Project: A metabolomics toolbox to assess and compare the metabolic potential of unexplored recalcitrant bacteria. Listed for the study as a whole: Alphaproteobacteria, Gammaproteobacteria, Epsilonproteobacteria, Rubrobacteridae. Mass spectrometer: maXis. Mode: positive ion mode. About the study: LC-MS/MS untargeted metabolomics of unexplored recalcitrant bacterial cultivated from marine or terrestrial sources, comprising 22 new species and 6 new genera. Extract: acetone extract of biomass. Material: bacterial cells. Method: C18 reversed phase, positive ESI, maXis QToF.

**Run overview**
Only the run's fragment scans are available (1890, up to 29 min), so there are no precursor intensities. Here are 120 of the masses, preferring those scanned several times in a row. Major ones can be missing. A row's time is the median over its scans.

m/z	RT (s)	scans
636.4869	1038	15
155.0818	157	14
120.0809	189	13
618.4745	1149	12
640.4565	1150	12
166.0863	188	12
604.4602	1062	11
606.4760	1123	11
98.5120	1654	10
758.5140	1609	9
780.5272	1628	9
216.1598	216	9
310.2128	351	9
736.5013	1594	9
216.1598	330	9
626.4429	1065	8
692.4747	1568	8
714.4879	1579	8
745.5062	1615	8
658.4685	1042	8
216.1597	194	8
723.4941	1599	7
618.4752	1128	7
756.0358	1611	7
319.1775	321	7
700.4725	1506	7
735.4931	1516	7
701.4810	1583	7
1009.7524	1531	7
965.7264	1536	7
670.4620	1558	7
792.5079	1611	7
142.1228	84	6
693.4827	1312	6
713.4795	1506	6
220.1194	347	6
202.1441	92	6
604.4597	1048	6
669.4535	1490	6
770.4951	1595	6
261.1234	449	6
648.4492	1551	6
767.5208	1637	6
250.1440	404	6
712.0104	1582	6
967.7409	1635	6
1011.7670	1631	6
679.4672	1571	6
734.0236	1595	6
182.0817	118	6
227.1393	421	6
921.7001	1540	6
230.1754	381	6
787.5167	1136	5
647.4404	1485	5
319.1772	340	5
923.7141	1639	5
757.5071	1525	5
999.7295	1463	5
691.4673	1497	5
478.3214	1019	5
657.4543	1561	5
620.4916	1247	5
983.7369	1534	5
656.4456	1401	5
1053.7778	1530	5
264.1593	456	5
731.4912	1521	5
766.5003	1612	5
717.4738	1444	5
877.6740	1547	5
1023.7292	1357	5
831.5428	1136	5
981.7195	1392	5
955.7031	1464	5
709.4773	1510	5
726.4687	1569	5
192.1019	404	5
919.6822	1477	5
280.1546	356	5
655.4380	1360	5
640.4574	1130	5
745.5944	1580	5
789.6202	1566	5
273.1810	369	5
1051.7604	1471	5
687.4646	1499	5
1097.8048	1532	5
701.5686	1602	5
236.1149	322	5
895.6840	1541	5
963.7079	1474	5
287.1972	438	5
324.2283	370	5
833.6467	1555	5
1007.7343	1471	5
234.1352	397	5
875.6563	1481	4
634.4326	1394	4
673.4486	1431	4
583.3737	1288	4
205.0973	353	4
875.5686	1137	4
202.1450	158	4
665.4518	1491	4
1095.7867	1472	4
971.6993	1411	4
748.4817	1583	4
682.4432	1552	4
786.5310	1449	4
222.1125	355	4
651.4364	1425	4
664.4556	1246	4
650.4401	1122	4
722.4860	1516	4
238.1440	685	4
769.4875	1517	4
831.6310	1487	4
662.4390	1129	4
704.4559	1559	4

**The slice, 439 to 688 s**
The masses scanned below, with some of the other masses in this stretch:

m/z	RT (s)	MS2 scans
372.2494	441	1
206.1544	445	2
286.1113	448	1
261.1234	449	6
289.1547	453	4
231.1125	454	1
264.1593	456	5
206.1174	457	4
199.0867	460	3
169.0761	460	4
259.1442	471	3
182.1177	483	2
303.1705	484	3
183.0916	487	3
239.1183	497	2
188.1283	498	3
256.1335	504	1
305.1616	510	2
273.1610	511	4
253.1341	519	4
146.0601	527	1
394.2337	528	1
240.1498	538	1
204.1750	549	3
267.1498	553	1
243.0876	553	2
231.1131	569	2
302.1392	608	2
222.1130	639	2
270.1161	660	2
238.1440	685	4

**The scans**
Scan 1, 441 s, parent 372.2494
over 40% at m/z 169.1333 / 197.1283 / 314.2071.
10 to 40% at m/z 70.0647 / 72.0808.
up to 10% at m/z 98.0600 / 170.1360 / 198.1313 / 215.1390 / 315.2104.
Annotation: Tentative composition C18H34N3O5+. (p = 0.50).
Peaks:
  70.0647 C4H8N+
  72.0808 C4H10N+
  98.0600 C5H8NO+
  169.1333 C9H17N2O+
  197.1283 C10H17N2O2+
  215.1390 C10H19N2O3+
  314.2071 C15H28N3O4+

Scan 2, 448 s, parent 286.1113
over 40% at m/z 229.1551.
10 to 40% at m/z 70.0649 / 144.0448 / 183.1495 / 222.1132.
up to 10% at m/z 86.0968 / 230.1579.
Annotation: Fragments with one fitting formula: 86.0968 C5H12N+, 70.0649 C4H8N+.

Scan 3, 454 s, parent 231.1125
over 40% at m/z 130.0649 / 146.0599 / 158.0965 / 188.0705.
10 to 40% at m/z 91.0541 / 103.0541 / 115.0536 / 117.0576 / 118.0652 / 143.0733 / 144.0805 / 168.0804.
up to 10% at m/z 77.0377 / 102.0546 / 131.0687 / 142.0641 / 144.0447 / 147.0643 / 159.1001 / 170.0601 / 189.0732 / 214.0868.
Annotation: Composition C13H15N2O2+; not identified further. (p = 0.99).
Peaks:
  77.0377 C6H5+
  91.0541 C7H7+
  102.0546 C4H8NO2+
  103.0541 C8H7+
  115.0536 C9H7+
  117.0576 C8H7N+•
  118.0652 C8H8N+
  130.0649 C9H8N+
  143.0733 C10H9N+•
  144.0447 C9H6NO+
  144.0805 C10H10N+
  146.0599 C9H8NO+
  158.0965 C11H12N+
  168.0804 C12H10N+
  170.0601 C11H8NO+
  188.0705 C11H10NO2+
  214.0868 C13H12NO2+

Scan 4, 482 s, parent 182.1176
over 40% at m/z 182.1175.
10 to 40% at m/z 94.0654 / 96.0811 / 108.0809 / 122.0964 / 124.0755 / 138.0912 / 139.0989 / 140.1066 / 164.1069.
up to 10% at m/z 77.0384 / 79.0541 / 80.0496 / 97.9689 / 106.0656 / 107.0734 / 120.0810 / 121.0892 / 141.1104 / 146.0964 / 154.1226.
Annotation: Ion C10H16NO2+, likely [M+H]+ of C10H15NO2; structure open. (p = 0.78).
Peaks:
  77.0384 C6H5+
  79.0541 C6H7+
  80.0496 C5H6N+
  94.0654 C6H8N+
  96.0811 C6H10N+
  106.0656 C7H8N+
  107.0734 C7H9N+•
  108.0809 C7H10N+
  120.0810 C8H10N+
  121.0892 C8H11N+•
  122.0964 C8H12N+
  124.0755 C7H10NO+
  138.0912 C8H12NO+
  140.1066 C8H14NO+
  146.0964 C10H12N+
  154.1226 C9H16NO+
  164.1069 C10H14NO+
  182.1175 precursor

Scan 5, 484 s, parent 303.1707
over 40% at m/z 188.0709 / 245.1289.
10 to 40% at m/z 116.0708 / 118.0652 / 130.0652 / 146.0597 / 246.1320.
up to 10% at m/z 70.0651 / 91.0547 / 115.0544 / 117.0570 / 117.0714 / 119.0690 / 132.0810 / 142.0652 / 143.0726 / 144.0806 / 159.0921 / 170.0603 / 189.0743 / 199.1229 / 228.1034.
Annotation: Ion C17H23N2O3+, likely [M+H]+ of C17H22N2O3; structure open. (p = 0.98). Likely class: Carboxylic acids and derivatives.
Peaks:
  115.0544 C9H7+
  116.0708 C5H10NO2+
  118.0652 C8H8N+
  130.0652 C9H8N+
  132.0810 C9H10N+
  144.0806 C10H10N+
  146.0597 C9H8NO+
  159.0921 C10H11N2+
  188.0709 C11H10NO2+
  245.1289 C14H17N2O2+

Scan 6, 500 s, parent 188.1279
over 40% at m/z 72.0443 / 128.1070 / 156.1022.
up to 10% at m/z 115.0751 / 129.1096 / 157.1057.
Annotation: Composition C9H18NO3+; not identified further. (p = 0.99).
Peaks:
  72.0443 C3H6NO+
  115.0751 C6H11O2+
  128.1070 C7H14NO+
  156.1022 C8H14NO2+

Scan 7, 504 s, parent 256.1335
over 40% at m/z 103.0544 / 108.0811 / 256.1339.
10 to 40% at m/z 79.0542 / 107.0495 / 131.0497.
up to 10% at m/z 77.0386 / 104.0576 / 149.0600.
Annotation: Composition C16H18NO2+; not identified further. (p = 0.99).
Peaks:
  77.0386 C6H5+
  79.0542 C6H7+
  103.0544 C8H7+
  107.0495 C7H7O+
  108.0811 C7H10N+
  131.0497 C9H7O+
  149.0600 C9H9O2+
  256.1339 precursor

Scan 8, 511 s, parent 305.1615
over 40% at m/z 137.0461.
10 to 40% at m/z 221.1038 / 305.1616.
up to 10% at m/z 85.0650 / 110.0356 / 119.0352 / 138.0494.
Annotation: Ion C15H21N4O3+, likely [M+H]+ of C15H20N4O3; structure open. (p = 0.96).
Peaks:
  85.0650 C5H9O+
  110.0356 C4H4N3O+
  119.0352 C5H3N4+
  137.0461 C5H5N4O+
  221.1038 C10H13N4O2+
  305.1616 precursor

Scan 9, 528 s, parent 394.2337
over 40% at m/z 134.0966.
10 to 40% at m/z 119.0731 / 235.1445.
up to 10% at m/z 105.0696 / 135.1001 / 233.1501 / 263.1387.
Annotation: Tentative formulas, best first: C20H32N3O5+ 0.64. If right, neutral C20H31N3O5, [M+H]+. If C20H32N3O5+: assigned ions: 263.1387 C14H19N2O3+, 235.1445 C13H19N2O2+, 134.0966 C9H12N+, 105.0696 C8H9+.

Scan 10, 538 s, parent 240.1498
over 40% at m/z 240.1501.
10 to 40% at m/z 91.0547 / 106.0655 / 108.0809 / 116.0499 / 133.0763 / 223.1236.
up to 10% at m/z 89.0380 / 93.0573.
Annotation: Neutral formula C15H17N3 ([M+H]+); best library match Ditolylguanidine, SMILES Cc1ccccc1N=C(N)Nc1ccccc1C.
Peaks:
  89.0380 C7H5+
  91.0547 C7H7+
  93.0573 C6H7N+•
  106.0655 C7H8N+
  108.0809 C7H10N+
  116.0499 C8H6N+
  133.0763 C8H9N2+
  223.1236 C15H15N2+
  240.1501 precursor

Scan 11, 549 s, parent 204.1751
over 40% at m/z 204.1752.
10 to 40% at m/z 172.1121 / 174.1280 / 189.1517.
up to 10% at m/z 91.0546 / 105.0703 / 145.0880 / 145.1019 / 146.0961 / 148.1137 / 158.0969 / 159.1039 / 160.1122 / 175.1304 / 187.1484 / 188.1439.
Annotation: Composition C14H22N+; not identified further. (p = 0.99).
Peaks:
  91.0546 C7H7+
  105.0703 C8H9+
  145.1019 C11H13+
  146.0961 C10H12N+
  160.1122 C11H14N+
  174.1280 C12H16N+
  187.1484 C14H19+
  188.1439 C13H18N+
  189.1517 C13H19N+•
  204.1752 precursor

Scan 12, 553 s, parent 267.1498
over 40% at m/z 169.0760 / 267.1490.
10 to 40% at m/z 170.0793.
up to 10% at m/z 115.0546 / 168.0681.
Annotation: Composition C17H19N2O+; not identified further. (p = 0.99).
Peaks:
  115.0546 C9H7+
  169.0760 C11H9N2+
  267.1490 precursor

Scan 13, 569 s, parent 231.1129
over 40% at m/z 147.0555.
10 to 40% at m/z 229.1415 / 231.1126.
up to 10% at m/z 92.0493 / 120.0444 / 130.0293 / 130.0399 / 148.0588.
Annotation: Ion C13H15N2O2+, likely [M+H]+ of C13H14N2O2; structure open. (p = 0.80). Likely class: Diazanaphthalenes.
Peaks:
  92.0493 C6H6N+
  120.0444 C7H6NO+
  147.0555 C8H7N2O+
  231.1126 precursor

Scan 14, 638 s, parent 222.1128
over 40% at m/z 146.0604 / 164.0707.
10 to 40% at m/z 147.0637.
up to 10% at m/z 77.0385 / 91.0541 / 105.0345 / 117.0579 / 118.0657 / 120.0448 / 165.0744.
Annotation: Ion C12H16NO3+, likely [M+H]+ of C12H15NO3; structure open. (p = 0.99).
Candidates for C12H15NO3 [M+H]+, with the chance of each:
  0.22 CC(=O)CC(C)Nc1ccccc1C(=O)O (in silico)
  0.78 none of these
Peaks:
  77.0385 C6H5+
  91.0541 C7H7+
  118.0657 C8H8N+
  120.0448 C7H6NO+
  146.0604 C9H8NO+
  164.0707 C9H10NO2+

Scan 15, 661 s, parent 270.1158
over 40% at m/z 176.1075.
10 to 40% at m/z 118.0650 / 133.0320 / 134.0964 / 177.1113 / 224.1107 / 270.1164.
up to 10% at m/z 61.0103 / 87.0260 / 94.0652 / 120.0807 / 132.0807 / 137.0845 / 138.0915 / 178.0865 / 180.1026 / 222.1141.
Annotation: Ion C13H20NO3S+, likely [M+H]+ of C13H19NO3S; structure open. (p = 0.98). Likely class: Carboxylic acids and derivatives.
Candidates for C13H19NO3S [M+H]+, with the chance of each:
  0.16 CSCCC(C(=O)O)n1c(C)cc(C(C)=O)c1C (in silico)
  0.84 none of these
Peaks:
  61.0103 C2H5S+
  87.0260 C4H7S+
  94.0652 C6H8N+
  118.0650 C8H8N+
  120.0807 C8H10N+
  132.0807 C9H10N+
  133.0320 C5H9O2S+
  134.0964 C9H12N+
  138.0915 C8H12NO+
  176.1075 C11H14NO+
  178.0865 C10H12NO2+
  180.1026 C10H14NO2+
  224.1107 C12H18NOS+
  270.1164 precursor

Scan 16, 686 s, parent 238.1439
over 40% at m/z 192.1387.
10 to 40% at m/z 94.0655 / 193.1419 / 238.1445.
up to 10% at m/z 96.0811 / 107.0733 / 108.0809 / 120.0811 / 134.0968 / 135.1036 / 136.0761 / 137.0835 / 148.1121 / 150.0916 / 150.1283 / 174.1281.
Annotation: Ion C13H20NO3+, likely [M+H]+ of C13H19NO3; structure open. (p = 0.95).
Peaks:
  94.0655 C6H8N+
  120.0811 C8H10N+
  134.0968 C9H12N+
  148.1121 C10H14N+
  150.1283 C10H16N+
  174.1281 C12H16N+
  192.1387 C12H18NO+
  238.1445 precursor

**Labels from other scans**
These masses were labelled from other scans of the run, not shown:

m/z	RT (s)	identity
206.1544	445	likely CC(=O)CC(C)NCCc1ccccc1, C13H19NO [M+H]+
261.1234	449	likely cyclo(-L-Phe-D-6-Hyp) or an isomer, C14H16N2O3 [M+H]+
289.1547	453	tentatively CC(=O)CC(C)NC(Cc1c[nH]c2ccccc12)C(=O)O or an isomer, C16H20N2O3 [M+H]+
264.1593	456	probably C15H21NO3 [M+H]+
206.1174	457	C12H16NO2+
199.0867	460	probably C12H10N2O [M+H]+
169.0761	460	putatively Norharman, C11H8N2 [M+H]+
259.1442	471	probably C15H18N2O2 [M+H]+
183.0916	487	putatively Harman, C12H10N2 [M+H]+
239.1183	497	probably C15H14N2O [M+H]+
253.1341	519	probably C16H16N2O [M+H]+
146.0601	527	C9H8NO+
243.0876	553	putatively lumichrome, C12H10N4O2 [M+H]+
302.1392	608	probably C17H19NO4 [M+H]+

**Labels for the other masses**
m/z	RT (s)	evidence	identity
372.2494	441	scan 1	tentatively C18H34N3O5+
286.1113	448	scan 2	no label
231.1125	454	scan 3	C13H15N2O2+
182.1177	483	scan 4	probably C10H15NO2 [M+H]+
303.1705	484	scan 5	probably C17H22N2O3 [M+H]+
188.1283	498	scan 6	C9H18NO3+
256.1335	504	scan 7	C16H18NO2+
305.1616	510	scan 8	probably C15H20N4O3 [M+H]+
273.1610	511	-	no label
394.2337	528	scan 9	no label
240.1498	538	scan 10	putatively Ditolylguanidine, C15H17N3 [M+H]+, usually a lab contaminant
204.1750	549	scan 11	C14H22N+
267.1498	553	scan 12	C17H19N2O+
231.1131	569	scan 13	probably C13H14N2O2 [M+H]+
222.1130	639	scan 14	probably C12H15NO3 [M+H]+
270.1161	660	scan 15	probably C13H19NO3S [M+H]+
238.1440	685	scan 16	probably C13H19NO3 [M+H]+